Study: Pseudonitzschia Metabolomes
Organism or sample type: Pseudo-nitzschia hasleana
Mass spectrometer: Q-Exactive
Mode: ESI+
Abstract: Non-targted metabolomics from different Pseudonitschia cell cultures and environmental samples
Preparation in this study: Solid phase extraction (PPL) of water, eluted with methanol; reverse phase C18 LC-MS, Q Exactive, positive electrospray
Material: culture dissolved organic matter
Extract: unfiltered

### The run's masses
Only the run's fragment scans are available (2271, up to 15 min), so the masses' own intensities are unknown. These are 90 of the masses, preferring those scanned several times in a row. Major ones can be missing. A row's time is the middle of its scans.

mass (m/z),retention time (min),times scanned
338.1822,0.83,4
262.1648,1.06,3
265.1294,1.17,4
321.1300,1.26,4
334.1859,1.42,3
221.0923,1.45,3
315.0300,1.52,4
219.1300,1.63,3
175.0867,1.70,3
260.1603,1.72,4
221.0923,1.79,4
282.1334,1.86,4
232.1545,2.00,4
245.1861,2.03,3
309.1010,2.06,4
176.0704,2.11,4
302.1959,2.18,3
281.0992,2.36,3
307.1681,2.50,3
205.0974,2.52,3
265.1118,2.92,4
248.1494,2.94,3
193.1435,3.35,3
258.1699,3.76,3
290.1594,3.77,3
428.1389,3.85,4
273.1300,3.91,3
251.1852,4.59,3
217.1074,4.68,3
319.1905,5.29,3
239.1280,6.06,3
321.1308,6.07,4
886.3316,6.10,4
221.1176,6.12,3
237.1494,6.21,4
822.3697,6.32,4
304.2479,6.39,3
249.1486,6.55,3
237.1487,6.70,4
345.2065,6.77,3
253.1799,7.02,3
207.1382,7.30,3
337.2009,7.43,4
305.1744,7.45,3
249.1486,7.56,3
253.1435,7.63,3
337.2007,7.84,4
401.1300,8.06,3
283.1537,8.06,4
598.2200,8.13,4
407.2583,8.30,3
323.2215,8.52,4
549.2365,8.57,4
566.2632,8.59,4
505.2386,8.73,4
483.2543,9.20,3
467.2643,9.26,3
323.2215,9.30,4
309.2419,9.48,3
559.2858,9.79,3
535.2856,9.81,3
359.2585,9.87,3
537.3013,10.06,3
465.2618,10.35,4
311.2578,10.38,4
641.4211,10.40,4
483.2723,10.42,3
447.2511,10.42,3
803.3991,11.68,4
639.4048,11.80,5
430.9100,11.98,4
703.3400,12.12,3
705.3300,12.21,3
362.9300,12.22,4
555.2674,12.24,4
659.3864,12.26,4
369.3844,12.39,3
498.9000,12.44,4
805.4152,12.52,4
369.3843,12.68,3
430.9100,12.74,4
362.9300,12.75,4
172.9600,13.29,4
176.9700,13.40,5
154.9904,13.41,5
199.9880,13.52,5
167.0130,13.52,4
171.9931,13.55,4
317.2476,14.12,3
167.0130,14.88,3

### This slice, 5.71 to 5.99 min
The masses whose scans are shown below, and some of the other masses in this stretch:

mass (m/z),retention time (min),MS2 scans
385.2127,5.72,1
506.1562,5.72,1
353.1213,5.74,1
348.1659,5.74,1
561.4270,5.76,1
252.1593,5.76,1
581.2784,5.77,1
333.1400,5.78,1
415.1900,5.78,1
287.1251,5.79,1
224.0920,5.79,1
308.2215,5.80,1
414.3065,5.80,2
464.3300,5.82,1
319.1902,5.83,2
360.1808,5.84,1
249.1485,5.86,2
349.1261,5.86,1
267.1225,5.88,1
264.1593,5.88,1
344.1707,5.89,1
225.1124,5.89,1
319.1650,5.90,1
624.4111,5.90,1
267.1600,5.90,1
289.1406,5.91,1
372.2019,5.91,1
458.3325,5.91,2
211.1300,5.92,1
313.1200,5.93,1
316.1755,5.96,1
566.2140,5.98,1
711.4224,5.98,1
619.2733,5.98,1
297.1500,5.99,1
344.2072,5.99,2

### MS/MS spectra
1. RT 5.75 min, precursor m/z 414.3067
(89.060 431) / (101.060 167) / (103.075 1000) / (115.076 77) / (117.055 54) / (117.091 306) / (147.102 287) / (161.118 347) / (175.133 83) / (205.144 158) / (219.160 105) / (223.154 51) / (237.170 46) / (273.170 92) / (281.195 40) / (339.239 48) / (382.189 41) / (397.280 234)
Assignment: Assigned ions: 161.118 C8H17O3+, 103.075 C5H11O2+, 89.060 C4H9O2+. Ion C19H44NO8+, likely [M+NH4]+ of C19H40O8; structure open. Class: Organooxygen compounds.

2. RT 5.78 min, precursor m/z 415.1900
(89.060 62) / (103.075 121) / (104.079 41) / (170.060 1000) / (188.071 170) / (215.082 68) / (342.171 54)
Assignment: Tentative formulas, best first: C19H31N2O6S+, score 0.62. If right, neutral C19H30N2O6S, [M+H]+. Assuming C19H31N2O6S+: peaks explained: 188.071 C11H10NO2+, 170.060 C11H8NO+.

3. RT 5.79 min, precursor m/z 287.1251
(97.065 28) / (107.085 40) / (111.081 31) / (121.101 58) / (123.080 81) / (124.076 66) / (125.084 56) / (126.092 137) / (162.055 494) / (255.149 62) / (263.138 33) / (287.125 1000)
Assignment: Best ion formula, uncertain: C15H20NaO4+. Another ion of the same compound would help confirm this.

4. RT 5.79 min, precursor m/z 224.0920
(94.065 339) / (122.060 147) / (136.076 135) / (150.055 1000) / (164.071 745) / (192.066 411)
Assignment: Fragments: 164.071 C9H10NO2+, 150.055 C8H8NO2+. Ion formula C11H14NO4+; adduct and structure open.

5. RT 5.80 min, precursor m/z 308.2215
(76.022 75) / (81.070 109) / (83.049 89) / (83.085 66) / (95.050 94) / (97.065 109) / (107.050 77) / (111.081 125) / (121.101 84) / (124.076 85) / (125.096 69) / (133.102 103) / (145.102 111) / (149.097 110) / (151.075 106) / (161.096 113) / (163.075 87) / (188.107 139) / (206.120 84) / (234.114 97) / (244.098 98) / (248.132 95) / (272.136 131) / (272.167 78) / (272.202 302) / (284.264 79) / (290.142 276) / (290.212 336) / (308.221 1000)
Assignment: Neutral losses: H2O to 290.212. Fragments: 290.212 C18H28NO2+, 111.081 C7H11O+. Best ion formula, uncertain: C18H30NO3+.

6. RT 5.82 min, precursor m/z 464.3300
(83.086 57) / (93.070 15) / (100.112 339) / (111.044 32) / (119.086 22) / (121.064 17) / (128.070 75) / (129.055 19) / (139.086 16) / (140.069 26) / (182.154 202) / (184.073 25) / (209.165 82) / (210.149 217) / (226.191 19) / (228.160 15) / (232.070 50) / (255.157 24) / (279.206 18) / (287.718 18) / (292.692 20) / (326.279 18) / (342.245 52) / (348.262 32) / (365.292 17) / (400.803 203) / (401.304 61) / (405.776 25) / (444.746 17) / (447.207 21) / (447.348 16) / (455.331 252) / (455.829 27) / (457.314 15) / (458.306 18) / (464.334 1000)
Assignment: Small ions: 128.070 C6H10NO2+, 119.086 C9H11+, 111.044 C6H7O2+, 100.112 C6H14N+, 83.086 C6H11+.

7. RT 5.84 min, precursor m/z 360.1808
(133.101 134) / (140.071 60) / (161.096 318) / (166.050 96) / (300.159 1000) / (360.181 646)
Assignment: Assigned product ions: 300.159 C18H22NO3+, 166.050 C8H8NO3+, 161.096 C11H13O+, 133.101 C10H13+. Ion formula C20H26NO5+; adduct and structure open.

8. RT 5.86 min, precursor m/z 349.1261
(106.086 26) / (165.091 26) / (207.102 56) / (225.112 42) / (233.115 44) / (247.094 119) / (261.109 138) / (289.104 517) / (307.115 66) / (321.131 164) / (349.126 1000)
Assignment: Assigned ions: 321.131 C15H22NaO6+, 289.104 C14H18NaO5+. Ion C16H22NaO7+, likely [M+Na]+ of C16H22O7; structure open.

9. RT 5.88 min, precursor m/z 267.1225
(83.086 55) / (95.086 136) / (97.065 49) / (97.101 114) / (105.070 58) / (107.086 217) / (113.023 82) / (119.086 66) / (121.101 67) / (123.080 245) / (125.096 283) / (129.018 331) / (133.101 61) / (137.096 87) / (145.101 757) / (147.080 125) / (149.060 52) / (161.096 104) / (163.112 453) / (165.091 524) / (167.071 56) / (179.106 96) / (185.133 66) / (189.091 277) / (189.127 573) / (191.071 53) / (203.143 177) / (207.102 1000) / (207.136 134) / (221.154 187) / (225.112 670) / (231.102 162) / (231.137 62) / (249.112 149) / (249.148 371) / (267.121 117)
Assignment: Fragment formulas: 207.102 C12H15O3+, 145.101 C11H13+. Ion formula C14H19O5+; adduct and structure open.

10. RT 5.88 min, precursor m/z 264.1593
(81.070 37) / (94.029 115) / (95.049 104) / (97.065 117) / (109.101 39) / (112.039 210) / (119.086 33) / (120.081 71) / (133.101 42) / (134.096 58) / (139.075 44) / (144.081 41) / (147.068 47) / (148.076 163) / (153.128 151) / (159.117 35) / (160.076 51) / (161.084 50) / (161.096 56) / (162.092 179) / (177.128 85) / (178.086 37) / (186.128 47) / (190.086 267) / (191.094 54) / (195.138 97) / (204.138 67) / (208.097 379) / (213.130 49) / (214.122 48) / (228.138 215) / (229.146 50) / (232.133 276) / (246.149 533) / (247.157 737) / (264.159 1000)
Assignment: Fragment formulas: 246.149 C15H20NO2+, 232.133 C14H18NO2+, 208.097 C11H14NO3+, 190.086 C11H12NO2+. Ion formula C15H22NO3+; adduct and structure open.

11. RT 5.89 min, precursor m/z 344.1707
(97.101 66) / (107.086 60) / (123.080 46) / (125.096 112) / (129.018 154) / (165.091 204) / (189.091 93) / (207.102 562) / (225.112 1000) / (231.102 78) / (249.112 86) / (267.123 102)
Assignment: Comes out with scan 8, and the two masses fit one molecule, C16H22O7, as [M+Na]+ there and [M+NH4]+ here. That would make the ion C16H26NO7+.

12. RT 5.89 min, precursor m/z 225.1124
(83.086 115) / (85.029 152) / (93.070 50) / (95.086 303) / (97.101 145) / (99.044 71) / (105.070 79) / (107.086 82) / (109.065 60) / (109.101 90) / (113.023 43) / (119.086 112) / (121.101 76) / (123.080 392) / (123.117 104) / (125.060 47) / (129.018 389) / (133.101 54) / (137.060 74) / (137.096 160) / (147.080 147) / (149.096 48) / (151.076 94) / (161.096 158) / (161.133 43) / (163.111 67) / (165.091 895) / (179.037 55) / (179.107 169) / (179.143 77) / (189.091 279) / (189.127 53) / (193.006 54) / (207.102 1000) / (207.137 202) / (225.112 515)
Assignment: Fragment formulas: 207.102 C12H15O3+, 165.091 C10H13O2+. Ion formula C12H17O4+; adduct and structure open.

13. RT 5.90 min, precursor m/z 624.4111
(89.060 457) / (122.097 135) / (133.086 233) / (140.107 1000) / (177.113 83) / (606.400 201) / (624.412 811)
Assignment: Neutral losses: H2O to 606.400. Small ions: 140.107 C8H14NO+, 133.086 C6H13O3+, 122.097 C8H12N+, 89.060 C4H9O2+. Commonly read as 133.086 (polyethylene glycol unit), 89.060 (polyethylene glycol unit), though other structures fit.

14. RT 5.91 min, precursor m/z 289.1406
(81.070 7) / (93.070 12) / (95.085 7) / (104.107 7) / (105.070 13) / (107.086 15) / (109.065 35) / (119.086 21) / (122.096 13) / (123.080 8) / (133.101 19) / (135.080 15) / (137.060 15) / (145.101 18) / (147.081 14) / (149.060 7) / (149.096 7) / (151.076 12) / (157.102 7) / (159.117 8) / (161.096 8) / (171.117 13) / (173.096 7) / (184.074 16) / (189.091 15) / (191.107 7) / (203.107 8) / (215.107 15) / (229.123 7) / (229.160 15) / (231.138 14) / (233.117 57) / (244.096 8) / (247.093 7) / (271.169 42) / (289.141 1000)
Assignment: Ion formula C15H22NaO4+; adduct and structure open. Another ion of the same compound would help confirm this.

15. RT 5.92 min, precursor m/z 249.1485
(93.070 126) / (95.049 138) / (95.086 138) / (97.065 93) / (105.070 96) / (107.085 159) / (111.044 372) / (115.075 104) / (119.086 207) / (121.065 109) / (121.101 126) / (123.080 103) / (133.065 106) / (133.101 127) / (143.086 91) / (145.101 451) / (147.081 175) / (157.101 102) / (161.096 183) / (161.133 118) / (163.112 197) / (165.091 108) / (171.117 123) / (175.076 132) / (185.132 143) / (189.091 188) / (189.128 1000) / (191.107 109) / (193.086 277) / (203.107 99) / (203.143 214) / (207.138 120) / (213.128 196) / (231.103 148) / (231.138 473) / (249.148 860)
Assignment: Assigned ions: 231.138 C15H19O2+, 203.143 C14H19O+, 193.086 C11H13O3+, 189.128 C13H17O+, 145.101 C11H13+, 111.044 C6H7O2+. Ion formula C15H21O3+; adduct and structure open.

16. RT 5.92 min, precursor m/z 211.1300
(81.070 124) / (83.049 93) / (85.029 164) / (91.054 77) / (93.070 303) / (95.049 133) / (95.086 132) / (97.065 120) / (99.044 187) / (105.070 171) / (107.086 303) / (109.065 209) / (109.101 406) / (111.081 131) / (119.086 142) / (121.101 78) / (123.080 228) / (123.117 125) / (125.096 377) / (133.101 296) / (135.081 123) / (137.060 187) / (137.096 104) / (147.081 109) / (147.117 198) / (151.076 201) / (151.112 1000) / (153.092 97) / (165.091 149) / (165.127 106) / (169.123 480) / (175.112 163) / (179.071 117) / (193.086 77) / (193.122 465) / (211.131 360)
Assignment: Fragment formulas: 193.122 C12H17O2+, 169.123 C10H17O2+, 151.112 C10H15O+, 125.096 C8H13O+, 109.101 C8H13+, 93.070 C7H9+. Ion formula C12H19O3+; adduct and structure open.

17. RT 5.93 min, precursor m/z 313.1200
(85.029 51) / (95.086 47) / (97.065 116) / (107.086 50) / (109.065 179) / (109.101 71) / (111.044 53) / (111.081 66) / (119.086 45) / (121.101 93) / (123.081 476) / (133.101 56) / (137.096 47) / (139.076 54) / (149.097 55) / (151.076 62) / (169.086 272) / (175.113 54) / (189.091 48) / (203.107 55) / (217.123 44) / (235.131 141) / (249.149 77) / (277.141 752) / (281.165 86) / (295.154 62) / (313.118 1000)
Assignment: Small ions: 123.081 C8H11O+, 121.101 C9H13+, 109.101 C8H13+, 109.065 C7H9O+, 97.065 C6H9O+.

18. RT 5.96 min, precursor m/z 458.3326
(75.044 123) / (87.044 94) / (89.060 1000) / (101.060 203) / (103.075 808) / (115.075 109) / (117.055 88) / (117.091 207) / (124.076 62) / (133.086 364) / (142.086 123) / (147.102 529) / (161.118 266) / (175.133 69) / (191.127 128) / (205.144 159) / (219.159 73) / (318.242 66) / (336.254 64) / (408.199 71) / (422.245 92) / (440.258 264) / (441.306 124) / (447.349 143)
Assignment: Fragment formulas: 161.118 C8H17O3+, 147.102 C7H15O3+, 133.086 C6H13O3+, 117.091 C6H13O2+, 103.075 C5H11O2+, 89.060 C4H9O2+. Ion C21H48NO9+, likely [M+NH4]+ of C21H44O9; structure open. Class: Organooxygen compounds.

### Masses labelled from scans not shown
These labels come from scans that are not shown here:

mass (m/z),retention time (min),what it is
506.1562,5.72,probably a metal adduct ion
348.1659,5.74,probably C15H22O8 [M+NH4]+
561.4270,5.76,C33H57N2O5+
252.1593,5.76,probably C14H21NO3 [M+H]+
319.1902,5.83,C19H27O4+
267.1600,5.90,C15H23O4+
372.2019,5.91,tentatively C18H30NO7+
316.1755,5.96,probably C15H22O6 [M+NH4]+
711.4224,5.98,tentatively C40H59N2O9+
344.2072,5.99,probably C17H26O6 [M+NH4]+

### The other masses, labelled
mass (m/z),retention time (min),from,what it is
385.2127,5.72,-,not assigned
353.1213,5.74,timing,probably [M+Na]+ of the molecule that gives 348.1659 (C15H22O8)
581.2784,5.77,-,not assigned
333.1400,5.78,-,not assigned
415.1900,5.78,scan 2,not assigned
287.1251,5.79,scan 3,tentatively C15H20NaO4+
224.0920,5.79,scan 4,C11H14NO4+
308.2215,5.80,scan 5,tentatively C18H30NO3+
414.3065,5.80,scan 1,"probably C19H40O8 [M+NH4]+, in a PEG-type series, so probably a contaminant"
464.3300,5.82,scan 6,not assigned
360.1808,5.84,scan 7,C20H26NO5+
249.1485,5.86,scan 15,C15H21O3+
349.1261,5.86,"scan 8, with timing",probably [M+Na]+ of the molecule that gives 344.1707 (C16H22O7)
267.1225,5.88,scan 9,C14H19O5+
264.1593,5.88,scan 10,C15H22NO3+
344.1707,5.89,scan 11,probably C16H22O7 [M+NH4]+
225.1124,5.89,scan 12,C12H17O4+
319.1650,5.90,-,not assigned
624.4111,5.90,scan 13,not assigned
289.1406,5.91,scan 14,probably C15H22NaO4+
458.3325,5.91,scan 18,"probably C21H44O9 [M+NH4]+, in a PEG-type series, so probably a contaminant"
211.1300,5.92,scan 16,C12H19O3+
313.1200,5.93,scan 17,not assigned
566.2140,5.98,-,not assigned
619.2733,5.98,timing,probably [2M+Na]+ of the molecule that gives 316.1755 (C15H22O6)
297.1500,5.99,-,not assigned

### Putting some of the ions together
- At 5.74 min, 2 masses probably come from one molecule, C15H22O8: 348.1659 [M+NH4]+ and 353.1213 [M+Na]+.
- At 5.89 min, 2 masses probably come from one molecule, C16H22O7: 344.1707 [M+NH4]+ and 349.1261 [M+Na]+.
- At 5.96 min, 2 masses probably come from one molecule, C15H22O6: 316.1755 [M+NH4]+ and 619.2733 [2M+Na]+.